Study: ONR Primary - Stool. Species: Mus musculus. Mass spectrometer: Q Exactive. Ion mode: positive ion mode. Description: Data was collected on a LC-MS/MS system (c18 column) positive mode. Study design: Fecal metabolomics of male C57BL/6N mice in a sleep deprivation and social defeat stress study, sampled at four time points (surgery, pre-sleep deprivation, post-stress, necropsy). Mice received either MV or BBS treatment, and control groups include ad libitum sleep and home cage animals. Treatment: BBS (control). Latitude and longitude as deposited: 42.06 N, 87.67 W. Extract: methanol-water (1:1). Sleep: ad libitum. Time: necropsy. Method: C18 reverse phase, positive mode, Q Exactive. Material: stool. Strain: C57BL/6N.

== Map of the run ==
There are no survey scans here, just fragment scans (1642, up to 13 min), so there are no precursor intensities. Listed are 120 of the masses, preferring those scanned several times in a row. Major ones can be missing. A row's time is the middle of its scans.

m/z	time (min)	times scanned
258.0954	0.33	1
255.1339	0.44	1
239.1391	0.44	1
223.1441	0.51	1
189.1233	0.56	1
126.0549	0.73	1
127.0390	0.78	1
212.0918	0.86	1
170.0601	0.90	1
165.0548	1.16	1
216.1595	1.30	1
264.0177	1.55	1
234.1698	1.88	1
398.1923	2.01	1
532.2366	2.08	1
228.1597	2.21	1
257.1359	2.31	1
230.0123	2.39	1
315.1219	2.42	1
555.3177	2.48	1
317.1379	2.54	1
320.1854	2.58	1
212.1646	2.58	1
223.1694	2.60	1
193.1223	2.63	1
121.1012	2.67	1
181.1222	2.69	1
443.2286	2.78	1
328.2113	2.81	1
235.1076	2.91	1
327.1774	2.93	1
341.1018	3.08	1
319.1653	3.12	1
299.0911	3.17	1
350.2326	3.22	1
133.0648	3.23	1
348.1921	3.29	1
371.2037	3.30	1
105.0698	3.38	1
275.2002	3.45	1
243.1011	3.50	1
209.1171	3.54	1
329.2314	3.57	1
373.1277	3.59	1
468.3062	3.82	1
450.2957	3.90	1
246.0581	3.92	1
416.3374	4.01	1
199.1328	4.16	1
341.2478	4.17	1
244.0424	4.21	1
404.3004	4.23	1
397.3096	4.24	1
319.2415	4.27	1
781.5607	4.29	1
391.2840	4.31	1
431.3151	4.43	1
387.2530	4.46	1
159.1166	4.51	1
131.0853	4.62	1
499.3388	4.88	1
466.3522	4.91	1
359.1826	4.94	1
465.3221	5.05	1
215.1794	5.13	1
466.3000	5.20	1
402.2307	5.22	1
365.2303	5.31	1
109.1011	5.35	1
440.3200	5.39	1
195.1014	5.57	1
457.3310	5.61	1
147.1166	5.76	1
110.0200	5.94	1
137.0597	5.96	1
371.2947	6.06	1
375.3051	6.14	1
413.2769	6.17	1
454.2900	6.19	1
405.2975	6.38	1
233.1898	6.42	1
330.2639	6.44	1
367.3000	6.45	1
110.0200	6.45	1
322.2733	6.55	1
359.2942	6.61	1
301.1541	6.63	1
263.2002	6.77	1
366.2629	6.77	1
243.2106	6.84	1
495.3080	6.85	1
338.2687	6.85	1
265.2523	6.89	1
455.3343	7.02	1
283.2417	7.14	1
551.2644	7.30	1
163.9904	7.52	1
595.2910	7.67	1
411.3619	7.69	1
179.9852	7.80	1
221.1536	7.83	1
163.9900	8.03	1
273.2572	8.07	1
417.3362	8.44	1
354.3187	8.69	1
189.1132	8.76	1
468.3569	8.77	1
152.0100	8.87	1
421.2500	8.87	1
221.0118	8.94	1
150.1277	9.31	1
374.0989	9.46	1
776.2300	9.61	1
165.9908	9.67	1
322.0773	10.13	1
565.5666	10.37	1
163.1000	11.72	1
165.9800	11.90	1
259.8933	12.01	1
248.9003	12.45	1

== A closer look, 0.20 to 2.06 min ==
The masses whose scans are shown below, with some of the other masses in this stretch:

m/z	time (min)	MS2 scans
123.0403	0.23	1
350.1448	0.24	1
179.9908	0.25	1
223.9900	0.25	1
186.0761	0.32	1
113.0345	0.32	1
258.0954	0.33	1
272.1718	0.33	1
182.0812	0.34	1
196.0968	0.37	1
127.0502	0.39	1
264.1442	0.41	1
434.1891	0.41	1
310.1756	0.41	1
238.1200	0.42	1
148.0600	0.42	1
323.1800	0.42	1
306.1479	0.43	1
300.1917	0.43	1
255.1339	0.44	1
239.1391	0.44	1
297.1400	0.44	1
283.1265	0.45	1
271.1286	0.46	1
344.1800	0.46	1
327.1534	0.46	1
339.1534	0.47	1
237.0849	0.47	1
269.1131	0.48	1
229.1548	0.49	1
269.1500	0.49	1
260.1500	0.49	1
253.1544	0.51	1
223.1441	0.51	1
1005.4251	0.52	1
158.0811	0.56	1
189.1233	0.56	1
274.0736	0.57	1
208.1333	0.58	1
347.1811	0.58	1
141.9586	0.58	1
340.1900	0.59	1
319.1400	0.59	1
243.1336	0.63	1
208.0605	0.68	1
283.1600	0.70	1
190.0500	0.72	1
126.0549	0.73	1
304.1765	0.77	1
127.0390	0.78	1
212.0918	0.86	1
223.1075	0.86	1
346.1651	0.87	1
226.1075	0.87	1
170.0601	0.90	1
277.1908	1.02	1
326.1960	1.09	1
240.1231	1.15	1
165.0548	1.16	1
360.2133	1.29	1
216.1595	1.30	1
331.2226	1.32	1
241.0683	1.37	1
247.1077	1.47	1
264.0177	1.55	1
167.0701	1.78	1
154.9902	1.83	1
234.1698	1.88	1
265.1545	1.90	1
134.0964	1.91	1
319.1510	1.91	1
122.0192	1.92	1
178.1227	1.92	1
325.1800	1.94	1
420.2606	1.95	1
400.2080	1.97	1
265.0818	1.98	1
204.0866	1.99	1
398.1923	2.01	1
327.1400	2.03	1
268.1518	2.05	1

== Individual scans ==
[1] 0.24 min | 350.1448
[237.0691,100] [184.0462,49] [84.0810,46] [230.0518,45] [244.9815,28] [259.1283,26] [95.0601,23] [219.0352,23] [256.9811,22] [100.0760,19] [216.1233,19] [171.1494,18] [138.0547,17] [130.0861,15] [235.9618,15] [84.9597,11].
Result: Fragments with one fitting formula: 171.1494 C9H19N2O+, 130.0861 C6H12NO2+, 100.0760 C5H10NO+, 95.0601 C5H7N2+, 84.0810 C5H10N+. Formula: undetermined. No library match.

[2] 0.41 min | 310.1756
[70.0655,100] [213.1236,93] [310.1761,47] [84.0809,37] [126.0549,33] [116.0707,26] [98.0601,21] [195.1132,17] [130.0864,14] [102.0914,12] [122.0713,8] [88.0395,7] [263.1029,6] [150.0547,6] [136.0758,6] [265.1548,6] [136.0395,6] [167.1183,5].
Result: [M+H]+ of C15H23N3O4; probably Pro-Pro-Pro, O=C(O)C1CCCN1C(=O)C1CCCN1C(=O)C1CCCN1 or a near isomer. Estimated probability 0.76. Class: Polypeptides.
Fragment ions:
70.0655: C4H8N+
84.0809: C5H10N+
88.0395: C3H6NO2+
98.0601: C5H8NO+
102.0914: C5H12NO+
116.0707: C5H10NO2+
122.0713: C6H8N3+
126.0549: C6H8NO2+
130.0864: C6H12NO2+
136.0395: C7H6NO2+
136.0758: C8H10NO+
150.0547: C8H8NO2+
167.1183: C9H15N2O+
195.1132: C10H15N2O2+
213.1236: C10H17N2O3+ (C5H7NO lost)
265.1548: C14H21N2O3+ (CH3NO lost)
310.1761: C15H24N3O4+ precursor

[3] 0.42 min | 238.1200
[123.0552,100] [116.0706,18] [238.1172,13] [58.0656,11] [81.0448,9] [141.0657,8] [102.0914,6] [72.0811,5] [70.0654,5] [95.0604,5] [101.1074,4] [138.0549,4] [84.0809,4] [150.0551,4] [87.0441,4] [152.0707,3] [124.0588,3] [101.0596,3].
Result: Fragments with one fitting formula: 141.0657 C6H9N2O2+, 123.0552 C6H7N2O+, 116.0706 C5H10NO2+, 102.0914 C5H12NO+, 95.0604 C5H7N2+, 81.0448 C4H5N2+, 72.0811 C4H10N+, 70.0654 C4H8N+, 58.0656 C3H8N+. Formula: undetermined. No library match.

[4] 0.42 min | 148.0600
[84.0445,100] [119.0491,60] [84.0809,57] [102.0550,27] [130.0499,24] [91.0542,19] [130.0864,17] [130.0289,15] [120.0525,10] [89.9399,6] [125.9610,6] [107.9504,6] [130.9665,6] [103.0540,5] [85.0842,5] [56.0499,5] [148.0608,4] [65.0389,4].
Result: The ion is C5H10NO4+. This scan alone may not settle the call.

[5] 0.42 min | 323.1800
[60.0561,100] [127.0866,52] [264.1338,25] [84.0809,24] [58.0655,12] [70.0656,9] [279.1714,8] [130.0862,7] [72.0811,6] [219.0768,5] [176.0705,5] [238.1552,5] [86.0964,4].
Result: Fragments with one fitting formula: 130.0862 C6H12NO2+, 127.0866 C6H11N2O+, 84.0809 C5H10N+, 72.0811 C4H10N+, 70.0656 C4H8N+, 58.0655 C3H8N+. Formula: undetermined. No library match.

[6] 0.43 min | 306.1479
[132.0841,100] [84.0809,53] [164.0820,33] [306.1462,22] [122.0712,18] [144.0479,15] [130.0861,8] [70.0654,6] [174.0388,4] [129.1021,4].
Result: Fragments with one fitting formula: 122.0712 C6H8N3+, 84.0809 C5H10N+, 70.0654 C4H8N+. Tentative formulas, best first: C12H24N3O4S+ 0.44. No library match.

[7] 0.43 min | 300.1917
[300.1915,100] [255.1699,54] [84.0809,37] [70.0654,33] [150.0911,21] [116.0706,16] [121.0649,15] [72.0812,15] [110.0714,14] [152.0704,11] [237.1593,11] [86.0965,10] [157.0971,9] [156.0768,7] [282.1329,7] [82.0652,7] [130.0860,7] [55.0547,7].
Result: Best ion formula, uncertain: C14H26N3O4+. This scan alone may not settle the call. Estimated probability 0.77.
Fragment ions:
55.0547: C4H7+
70.0654: C4H8N+
72.0812: C4H10N+
82.0652: C5H8N+
84.0809: C5H10N+
86.0965: C5H12N+
110.0714: C5H8N3+
116.0706: C5H10NO2+
121.0649: C8H9O+
130.0860: C6H12NO2+
150.0911: C9H12NO+
152.0704: C8H10NO2+
156.0768: C6H10N3O2+
157.0971: C7H13N2O2+
237.1593: C13H21N2O2+ (CH5NO2 lost)
255.1699: C13H23N2O3+ (CH3NO lost)
300.1915: C14H26N3O4+ precursor

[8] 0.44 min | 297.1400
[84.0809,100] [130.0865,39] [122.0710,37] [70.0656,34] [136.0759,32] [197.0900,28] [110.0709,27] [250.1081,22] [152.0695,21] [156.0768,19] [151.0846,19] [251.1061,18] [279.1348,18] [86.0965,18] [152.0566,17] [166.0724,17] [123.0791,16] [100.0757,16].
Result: Fragments with one fitting formula: 156.0768 C6H10N3O2+, 136.0759 C8H10NO+, 130.0865 C6H12NO2+, 100.0757 C5H10NO+, 86.0965 C5H12N+, 84.0809 C5H10N+, 70.0656 C4H8N+. Formula: undetermined. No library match.

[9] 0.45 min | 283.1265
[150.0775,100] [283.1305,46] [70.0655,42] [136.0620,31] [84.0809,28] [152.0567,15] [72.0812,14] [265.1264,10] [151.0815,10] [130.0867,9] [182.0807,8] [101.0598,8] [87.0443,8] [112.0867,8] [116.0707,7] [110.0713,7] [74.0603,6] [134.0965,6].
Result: The ion is C11H20N2NaO5+. Another ion of the same compound would help confirm this.

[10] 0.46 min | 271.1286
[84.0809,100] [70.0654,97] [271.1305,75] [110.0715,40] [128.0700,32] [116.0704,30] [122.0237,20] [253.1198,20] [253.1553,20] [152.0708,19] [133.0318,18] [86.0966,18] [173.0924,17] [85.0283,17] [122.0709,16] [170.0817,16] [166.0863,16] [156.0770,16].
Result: Fragments with one fitting formula: 173.0924 C7H13N2O3+, 170.0817 C8H12NO3+, 152.0708 C8H10NO2+, 122.0709 C6H8N3+, 116.0704 C5H10NO2+, 86.0966 C5H12N+, 85.0283 C4H5O2+, 84.0809 C5H10N+, 70.0654 C4H8N+. Formula: undetermined. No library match.

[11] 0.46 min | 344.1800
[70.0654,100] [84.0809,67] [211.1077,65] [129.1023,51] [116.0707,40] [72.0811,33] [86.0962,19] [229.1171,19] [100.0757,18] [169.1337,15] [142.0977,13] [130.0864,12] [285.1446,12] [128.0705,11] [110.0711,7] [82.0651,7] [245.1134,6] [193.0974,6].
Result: Fragments with one fitting formula: 169.1337 C9H17N2O+, 130.0864 C6H12NO2+, 129.1023 C6H13N2O+, 128.0705 C6H10NO2+, 116.0707 C5H10NO2+, 110.0711 C5H8N3+, 100.0757 C5H10NO+, 86.0962 C5H12N+, 84.0809 C5H10N+, 82.0651 C5H8N+, 72.0811 C4H10N+, 70.0654 C4H8N+. Formula: undetermined. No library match.

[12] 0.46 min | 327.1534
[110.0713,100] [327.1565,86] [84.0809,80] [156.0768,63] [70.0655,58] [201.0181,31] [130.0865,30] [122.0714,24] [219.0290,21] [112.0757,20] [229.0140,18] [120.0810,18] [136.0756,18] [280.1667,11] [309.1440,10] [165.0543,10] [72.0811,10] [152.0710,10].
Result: Mass differences fit H2O to 309.1440. Fragments with one fitting formula: 156.0768 C6H10N3O2+, 152.0710 C8H10NO2+, 136.0756 C8H10NO+, 130.0865 C6H12NO2+, 120.0810 C8H10N+, 112.0757 C6H10NO+, 110.0713 C5H8N3+, 84.0809 C5H10N+, 72.0811 C4H10N+, 70.0655 C4H8N+. Formula: undetermined. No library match.

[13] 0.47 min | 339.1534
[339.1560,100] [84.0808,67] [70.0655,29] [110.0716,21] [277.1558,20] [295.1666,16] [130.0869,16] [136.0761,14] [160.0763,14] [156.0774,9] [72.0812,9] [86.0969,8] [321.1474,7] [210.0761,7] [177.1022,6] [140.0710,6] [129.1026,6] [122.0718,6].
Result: Best ion formula, uncertain: C16H23N2O6+. This scan alone may not settle the call. Estimated probability 0.63.
Fragment ions:
70.0655: C4H8N+
72.0812: C4H10N+
84.0808: C5H10N+
86.0969: C5H12N+
129.1026: C6H13N2O+
130.0869: C6H12NO2+
136.0761: C8H10NO+
140.0710: C7H10NO2+
160.0763: C10H10NO+
177.1022: C10H13N2O+
210.0761: C10H12NO4+
277.1558: C15H21N2O3+ (CH2O3 lost)
295.1666: C15H23N2O4+ (CO2 lost)
339.1560: C16H23N2O6+ precursor

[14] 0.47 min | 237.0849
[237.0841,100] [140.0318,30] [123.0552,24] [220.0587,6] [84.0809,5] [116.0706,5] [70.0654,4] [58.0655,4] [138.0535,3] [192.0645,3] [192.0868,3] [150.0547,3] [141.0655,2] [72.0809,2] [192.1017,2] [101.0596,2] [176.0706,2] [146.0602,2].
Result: Best ion formula, uncertain: C9H14N2NaO4+. Estimated probability 0.74.
Fragment ions:
58.0655: C3H8N+
70.0654: C4H8N+
72.0809: C4H10N+
84.0809: C5H10N+
101.0596: C5H9O2+
116.0706: C5H10NO2+
123.0552: C6H7N2O+
138.0535: C5H9NNaO2+ (C4H5NO2 lost)
140.0318: C4H7NNaO3+ (C5H7NO lost)
141.0655: C6H9N2O2+ (C3H5NaO2 lost)
146.0602: C9H8NO+
150.0547: C8H8NO2+
220.0587: C9H11NNaO4+ (NH3 lost)
237.0841: C9H14N2NaO4+ precursor

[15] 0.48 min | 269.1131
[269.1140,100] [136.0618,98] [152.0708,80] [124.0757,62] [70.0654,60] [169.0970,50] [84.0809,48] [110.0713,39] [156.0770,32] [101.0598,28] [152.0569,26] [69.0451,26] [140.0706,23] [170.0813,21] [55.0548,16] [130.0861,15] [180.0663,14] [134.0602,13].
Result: C12H17N2O5+; most likely C12H16N2O5 as [M+H]+. No structure assigned. Estimated probability 0.73.
Fragment ions:
55.0548: C4H7+
69.0451: C3H5N2+
70.0654: C4H8N+
84.0809: C5H10N+
101.0598: C5H9O2+
124.0757: C7H10NO+
130.0861: C6H12NO2+
134.0602: C8H8NO+
140.0706: C7H10NO2+
152.0708: C8H10NO2+
169.0970: C8H13N2O2+
170.0813: C8H12NO3+ (C4H5NO2 lost)
180.0663: C9H10NO3+ (C3H7NO2 lost)
269.1140: C12H17N2O5+ precursor

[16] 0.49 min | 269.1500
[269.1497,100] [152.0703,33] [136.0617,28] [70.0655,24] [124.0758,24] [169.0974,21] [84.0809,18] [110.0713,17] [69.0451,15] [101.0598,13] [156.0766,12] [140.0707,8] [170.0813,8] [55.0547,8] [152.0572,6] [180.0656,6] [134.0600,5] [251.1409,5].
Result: C13H21N2O4+; most likely C13H20N2O4 as [M+H]+. No structure assigned. This scan alone may not settle the call. Estimated probability 0.73.
Structure candidates for C13H20N2O4 [M+H]+, most likely first:
Cc1ncc(CO)c(CNC(C(=O)O)C(C)C)c1O (0.39)
none of these (0.61)
Fragment ions:
55.0547: C4H7+
69.0451: C3H5N2+
70.0655: C4H8N+
84.0809: C5H10N+
101.0598: C5H9O2+
124.0758: C7H10NO+
134.0600: C8H8NO+
140.0707: C7H10NO2+
152.0572: C7H8N2O2+•
152.0703: C8H10NO2+
169.0974: C8H13N2O2+
170.0813: C8H12NO3+ (C5H9NO lost)
180.0656: C9H10NO3+ (C4H11NO lost)
269.1497: C13H21N2O4+ precursor

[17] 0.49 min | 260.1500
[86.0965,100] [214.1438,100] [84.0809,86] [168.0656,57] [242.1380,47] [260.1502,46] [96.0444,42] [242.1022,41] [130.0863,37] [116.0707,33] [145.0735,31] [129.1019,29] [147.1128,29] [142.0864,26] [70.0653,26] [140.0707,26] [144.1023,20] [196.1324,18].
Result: Best ion formula, uncertain: C12H22NO5+. Estimated probability 0.74.
Fragment ions:
70.0653: C4H8N+
84.0809: C5H10N+
86.0965: C5H12N+
96.0444: C5H6NO+
116.0707: C5H10NO2+
130.0863: C6H12NO2+
140.0707: C7H10NO2+
142.0864: C7H12NO2+
144.1023: C7H14NO2+
196.1324: C11H18NO2+ (CH2O2 + H2O lost)
214.1438: C11H20NO3+ (CH2O2 lost)
242.1380: C12H20NO4+ (H2O lost)
260.1502: C12H22NO5+ precursor

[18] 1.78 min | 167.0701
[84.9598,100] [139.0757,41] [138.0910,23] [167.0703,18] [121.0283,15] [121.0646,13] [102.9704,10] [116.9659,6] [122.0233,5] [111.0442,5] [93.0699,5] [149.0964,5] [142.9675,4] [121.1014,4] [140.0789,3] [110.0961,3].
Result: C9H11O3+; most likely C9H10O3 as [M+H]+. No structure assigned. Much of the strong signal is not assigned to this ion.

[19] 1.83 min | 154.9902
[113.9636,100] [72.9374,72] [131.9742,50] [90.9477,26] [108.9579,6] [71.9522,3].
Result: Reads as inorganic or metal-containing ion. Estimated probability 0.80.

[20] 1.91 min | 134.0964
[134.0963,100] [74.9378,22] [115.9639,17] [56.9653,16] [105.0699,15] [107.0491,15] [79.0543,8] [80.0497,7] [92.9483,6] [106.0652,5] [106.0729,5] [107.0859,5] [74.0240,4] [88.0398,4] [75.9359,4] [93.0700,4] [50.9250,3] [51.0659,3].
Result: The ion is C9H12N+.

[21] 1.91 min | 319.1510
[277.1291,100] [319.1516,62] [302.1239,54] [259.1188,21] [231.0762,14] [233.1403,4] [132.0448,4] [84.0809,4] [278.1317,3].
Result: Best ion formula, uncertain: C14H19N6O3+. Estimated probability 0.77.
Fragment ions:
231.0762: C12H11N2O3+ (C2H8N4 lost)
233.1403: C12H17N4O+ (C2H2N2O2 lost)
259.1188: C13H15N4O2+ (CH4N2O lost)
277.1291: C13H17N4O3+ (CH2N2 lost)
302.1239: C14H16N5O3+ (NH3 lost)
319.1516: C14H19N6O3+ precursor

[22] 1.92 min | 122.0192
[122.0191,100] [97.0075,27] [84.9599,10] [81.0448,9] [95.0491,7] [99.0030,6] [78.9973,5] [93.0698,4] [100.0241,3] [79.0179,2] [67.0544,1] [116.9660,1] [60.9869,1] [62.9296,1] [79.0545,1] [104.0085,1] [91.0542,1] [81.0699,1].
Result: Formula: undetermined. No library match.

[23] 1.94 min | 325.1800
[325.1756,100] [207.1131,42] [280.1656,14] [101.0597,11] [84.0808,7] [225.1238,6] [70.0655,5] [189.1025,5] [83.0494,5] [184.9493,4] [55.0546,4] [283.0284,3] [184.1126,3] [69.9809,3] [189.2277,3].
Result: Fragments with one fitting formula: 101.0597 C5H9O2+, 84.0808 C5H10N+, 83.0494 C5H7O+, 70.0655 C4H8N+, 55.0546 C4H7+. Formula: undetermined. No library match.

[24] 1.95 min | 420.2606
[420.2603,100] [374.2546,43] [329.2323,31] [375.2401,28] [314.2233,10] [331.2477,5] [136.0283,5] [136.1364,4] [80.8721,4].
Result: Mass differences fit CH3NO to 375.2401, CH2O2 to 374.2546. Formula: undetermined. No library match.

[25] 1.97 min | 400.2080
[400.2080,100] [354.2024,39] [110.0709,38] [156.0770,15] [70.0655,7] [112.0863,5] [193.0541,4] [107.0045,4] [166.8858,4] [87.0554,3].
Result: C18H30N3O7+; most likely C18H29N3O7 as [M+H]+. No structure assigned. This scan alone may not settle the call. Estimated probability 0.73.
Structure candidates for C18H29N3O7 [M+H]+, most likely first:
O=C(CCCCCCCC(=O)OCC(O)CO)NC(Cc1cnc[nH]1)C(=O)O (in silico) (0.09)
CCC(CO)(CO)COC(=O)CCCCC(=O)NC(Cc1cnc[nH]1)C(=O)O (in silico) (0.03)
none of these (0.88)
Fragment ions:
70.0655: C4H8N+
87.0554: C3H7N2O+
110.0709: C5H8N3+
112.0863: C5H10N3+
156.0770: C6H10N3O2+
354.2024: C17H28N3O5+ (CH2O2 lost)
400.2080: C18H30N3O7+ precursor

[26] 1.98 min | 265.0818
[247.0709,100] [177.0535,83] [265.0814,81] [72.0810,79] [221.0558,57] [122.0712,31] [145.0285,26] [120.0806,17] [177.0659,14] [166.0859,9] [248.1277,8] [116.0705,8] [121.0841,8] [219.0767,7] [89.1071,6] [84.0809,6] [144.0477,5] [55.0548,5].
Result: Best ion formula, uncertain: C12H13N2O5+. Estimated probability 0.64.
Fragment ions:
55.0548: C4H7+
120.0806: C8H10N+
145.0285: C9H5O2+
166.0859: C9H12NO2+ (C3HNO3 lost)
177.0659: C9H9N2O2+ (C3H4O3 lost)
219.0767: C11H11N2O3+ (CH2O2 lost)
221.0558: C10H9N2O4+ (C2H4O lost)
247.0709: C12H11N2O4+ (H2O lost)
265.0814: C12H13N2O5+ precursor

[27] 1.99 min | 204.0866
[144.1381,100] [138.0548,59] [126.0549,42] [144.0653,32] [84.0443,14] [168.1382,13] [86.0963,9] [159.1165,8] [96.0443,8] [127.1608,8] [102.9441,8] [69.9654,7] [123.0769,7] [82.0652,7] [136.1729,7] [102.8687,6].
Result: The ion is C8H14NO5+. Estimated probability 0.98.
Fragment ions:
82.0652: C5H8N+
84.0443: C4H6NO+
86.0963: C5H12N+
96.0443: C5H6NO+
126.0549: C6H8NO2+ (C2H6O3 lost)
138.0548: C7H8NO2+
144.0653: C6H10NO3+ (C2H4O2 lost)

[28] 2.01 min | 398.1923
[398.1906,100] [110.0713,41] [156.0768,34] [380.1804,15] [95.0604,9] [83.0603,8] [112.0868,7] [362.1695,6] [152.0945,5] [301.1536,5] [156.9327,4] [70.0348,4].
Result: C18H28N3O7+; most likely C18H27N3O7 as [M+H]+. No structure assigned. This scan alone may not settle the call. Estimated probability 0.87.
Fragment ions:
83.0603: C4H7N2+
95.0604: C5H7N2+
110.0713: C5H8N3+
112.0868: C5H10N3+
152.0945: C8H12N2O+•
156.0768: C6H10N3O2+
301.1536: C17H21N2O3+
362.1695: C18H24N3O5+ (2 H2O lost)
380.1804: C18H26N3O6+ (H2O lost)
398.1906: C18H28N3O7+ precursor

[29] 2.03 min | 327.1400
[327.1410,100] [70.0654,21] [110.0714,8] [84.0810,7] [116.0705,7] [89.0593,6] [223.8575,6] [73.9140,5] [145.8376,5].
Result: Fragments with one fitting formula: 116.0705 C5H10NO2+, 110.0714 C5H8N3+, 89.0593 C4H9O2+, 84.0810 C5H10N+, 70.0654 C4H8N+. Formula: undetermined. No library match.

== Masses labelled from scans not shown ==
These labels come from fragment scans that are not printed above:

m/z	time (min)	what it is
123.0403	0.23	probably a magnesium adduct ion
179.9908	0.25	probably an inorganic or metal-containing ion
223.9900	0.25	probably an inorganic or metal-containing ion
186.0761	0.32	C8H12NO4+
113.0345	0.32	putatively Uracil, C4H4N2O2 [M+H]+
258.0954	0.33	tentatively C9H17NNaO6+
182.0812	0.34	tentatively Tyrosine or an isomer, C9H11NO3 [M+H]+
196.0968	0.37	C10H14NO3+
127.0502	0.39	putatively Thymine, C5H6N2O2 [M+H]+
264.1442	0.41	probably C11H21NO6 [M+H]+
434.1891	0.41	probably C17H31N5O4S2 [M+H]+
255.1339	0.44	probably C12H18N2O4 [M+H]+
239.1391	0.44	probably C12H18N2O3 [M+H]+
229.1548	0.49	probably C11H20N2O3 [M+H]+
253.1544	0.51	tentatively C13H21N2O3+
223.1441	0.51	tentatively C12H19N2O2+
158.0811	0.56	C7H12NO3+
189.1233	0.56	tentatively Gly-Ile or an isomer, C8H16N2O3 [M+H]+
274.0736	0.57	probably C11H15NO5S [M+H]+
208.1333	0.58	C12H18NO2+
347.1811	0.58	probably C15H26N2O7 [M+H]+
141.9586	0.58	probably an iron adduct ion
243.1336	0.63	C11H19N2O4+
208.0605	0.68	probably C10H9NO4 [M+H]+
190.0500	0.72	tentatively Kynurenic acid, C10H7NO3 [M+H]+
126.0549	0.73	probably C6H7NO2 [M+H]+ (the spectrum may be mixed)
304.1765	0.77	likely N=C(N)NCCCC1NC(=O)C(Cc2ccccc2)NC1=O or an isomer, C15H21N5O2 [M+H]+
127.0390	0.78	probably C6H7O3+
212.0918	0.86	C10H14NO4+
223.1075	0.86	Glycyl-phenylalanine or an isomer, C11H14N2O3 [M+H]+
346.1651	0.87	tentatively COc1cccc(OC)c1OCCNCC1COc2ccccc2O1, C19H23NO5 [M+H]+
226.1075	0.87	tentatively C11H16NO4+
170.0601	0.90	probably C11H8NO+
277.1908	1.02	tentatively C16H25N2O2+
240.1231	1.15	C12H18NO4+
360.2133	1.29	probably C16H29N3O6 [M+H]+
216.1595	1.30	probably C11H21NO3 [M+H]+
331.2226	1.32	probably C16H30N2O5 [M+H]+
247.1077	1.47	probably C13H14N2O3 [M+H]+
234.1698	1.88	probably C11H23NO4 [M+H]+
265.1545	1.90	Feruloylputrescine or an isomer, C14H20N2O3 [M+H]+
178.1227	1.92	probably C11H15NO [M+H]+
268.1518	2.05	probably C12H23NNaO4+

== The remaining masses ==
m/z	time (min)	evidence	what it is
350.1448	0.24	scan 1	no label
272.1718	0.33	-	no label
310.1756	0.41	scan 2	likely Pro-Pro-Pro or an isomer, C15H23N3O4 [M+H]+
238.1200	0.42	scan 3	no label
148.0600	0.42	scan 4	probably C5H10NO4+
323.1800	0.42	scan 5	no label
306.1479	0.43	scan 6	no label
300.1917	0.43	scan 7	tentatively C14H26N3O4+
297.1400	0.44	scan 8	no label
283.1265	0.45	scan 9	probably C11H20N2NaO5+
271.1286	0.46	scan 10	no label
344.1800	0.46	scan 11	no label
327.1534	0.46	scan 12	no label
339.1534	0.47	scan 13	tentatively C16H23N2O6+
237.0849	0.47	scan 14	tentatively C9H14N2NaO4+
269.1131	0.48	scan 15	probably C12H16N2O5 [M+H]+
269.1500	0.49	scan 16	probably C13H20N2O4 [M+H]+
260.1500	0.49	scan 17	tentatively C12H22NO5+
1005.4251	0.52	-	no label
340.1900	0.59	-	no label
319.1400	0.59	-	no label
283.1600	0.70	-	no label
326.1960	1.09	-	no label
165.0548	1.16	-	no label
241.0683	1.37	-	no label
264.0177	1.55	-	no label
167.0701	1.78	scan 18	probably C9H10O3 [M+H]+ (the spectrum may be mixed)
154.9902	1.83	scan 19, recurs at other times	probably an inorganic or metal-containing ion (perhaps background, or a peak's tail)
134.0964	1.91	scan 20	probably C9H12N+
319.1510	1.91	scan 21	tentatively C14H19N6O3+
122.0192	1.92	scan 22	no label
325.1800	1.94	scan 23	no label
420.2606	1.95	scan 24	no label
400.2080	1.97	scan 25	probably C18H29N3O7 [M+H]+
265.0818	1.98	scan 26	tentatively C12H13N2O5+
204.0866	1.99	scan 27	C8H14NO5+
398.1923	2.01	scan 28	probably C18H27N3O7 [M+H]+
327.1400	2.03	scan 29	no label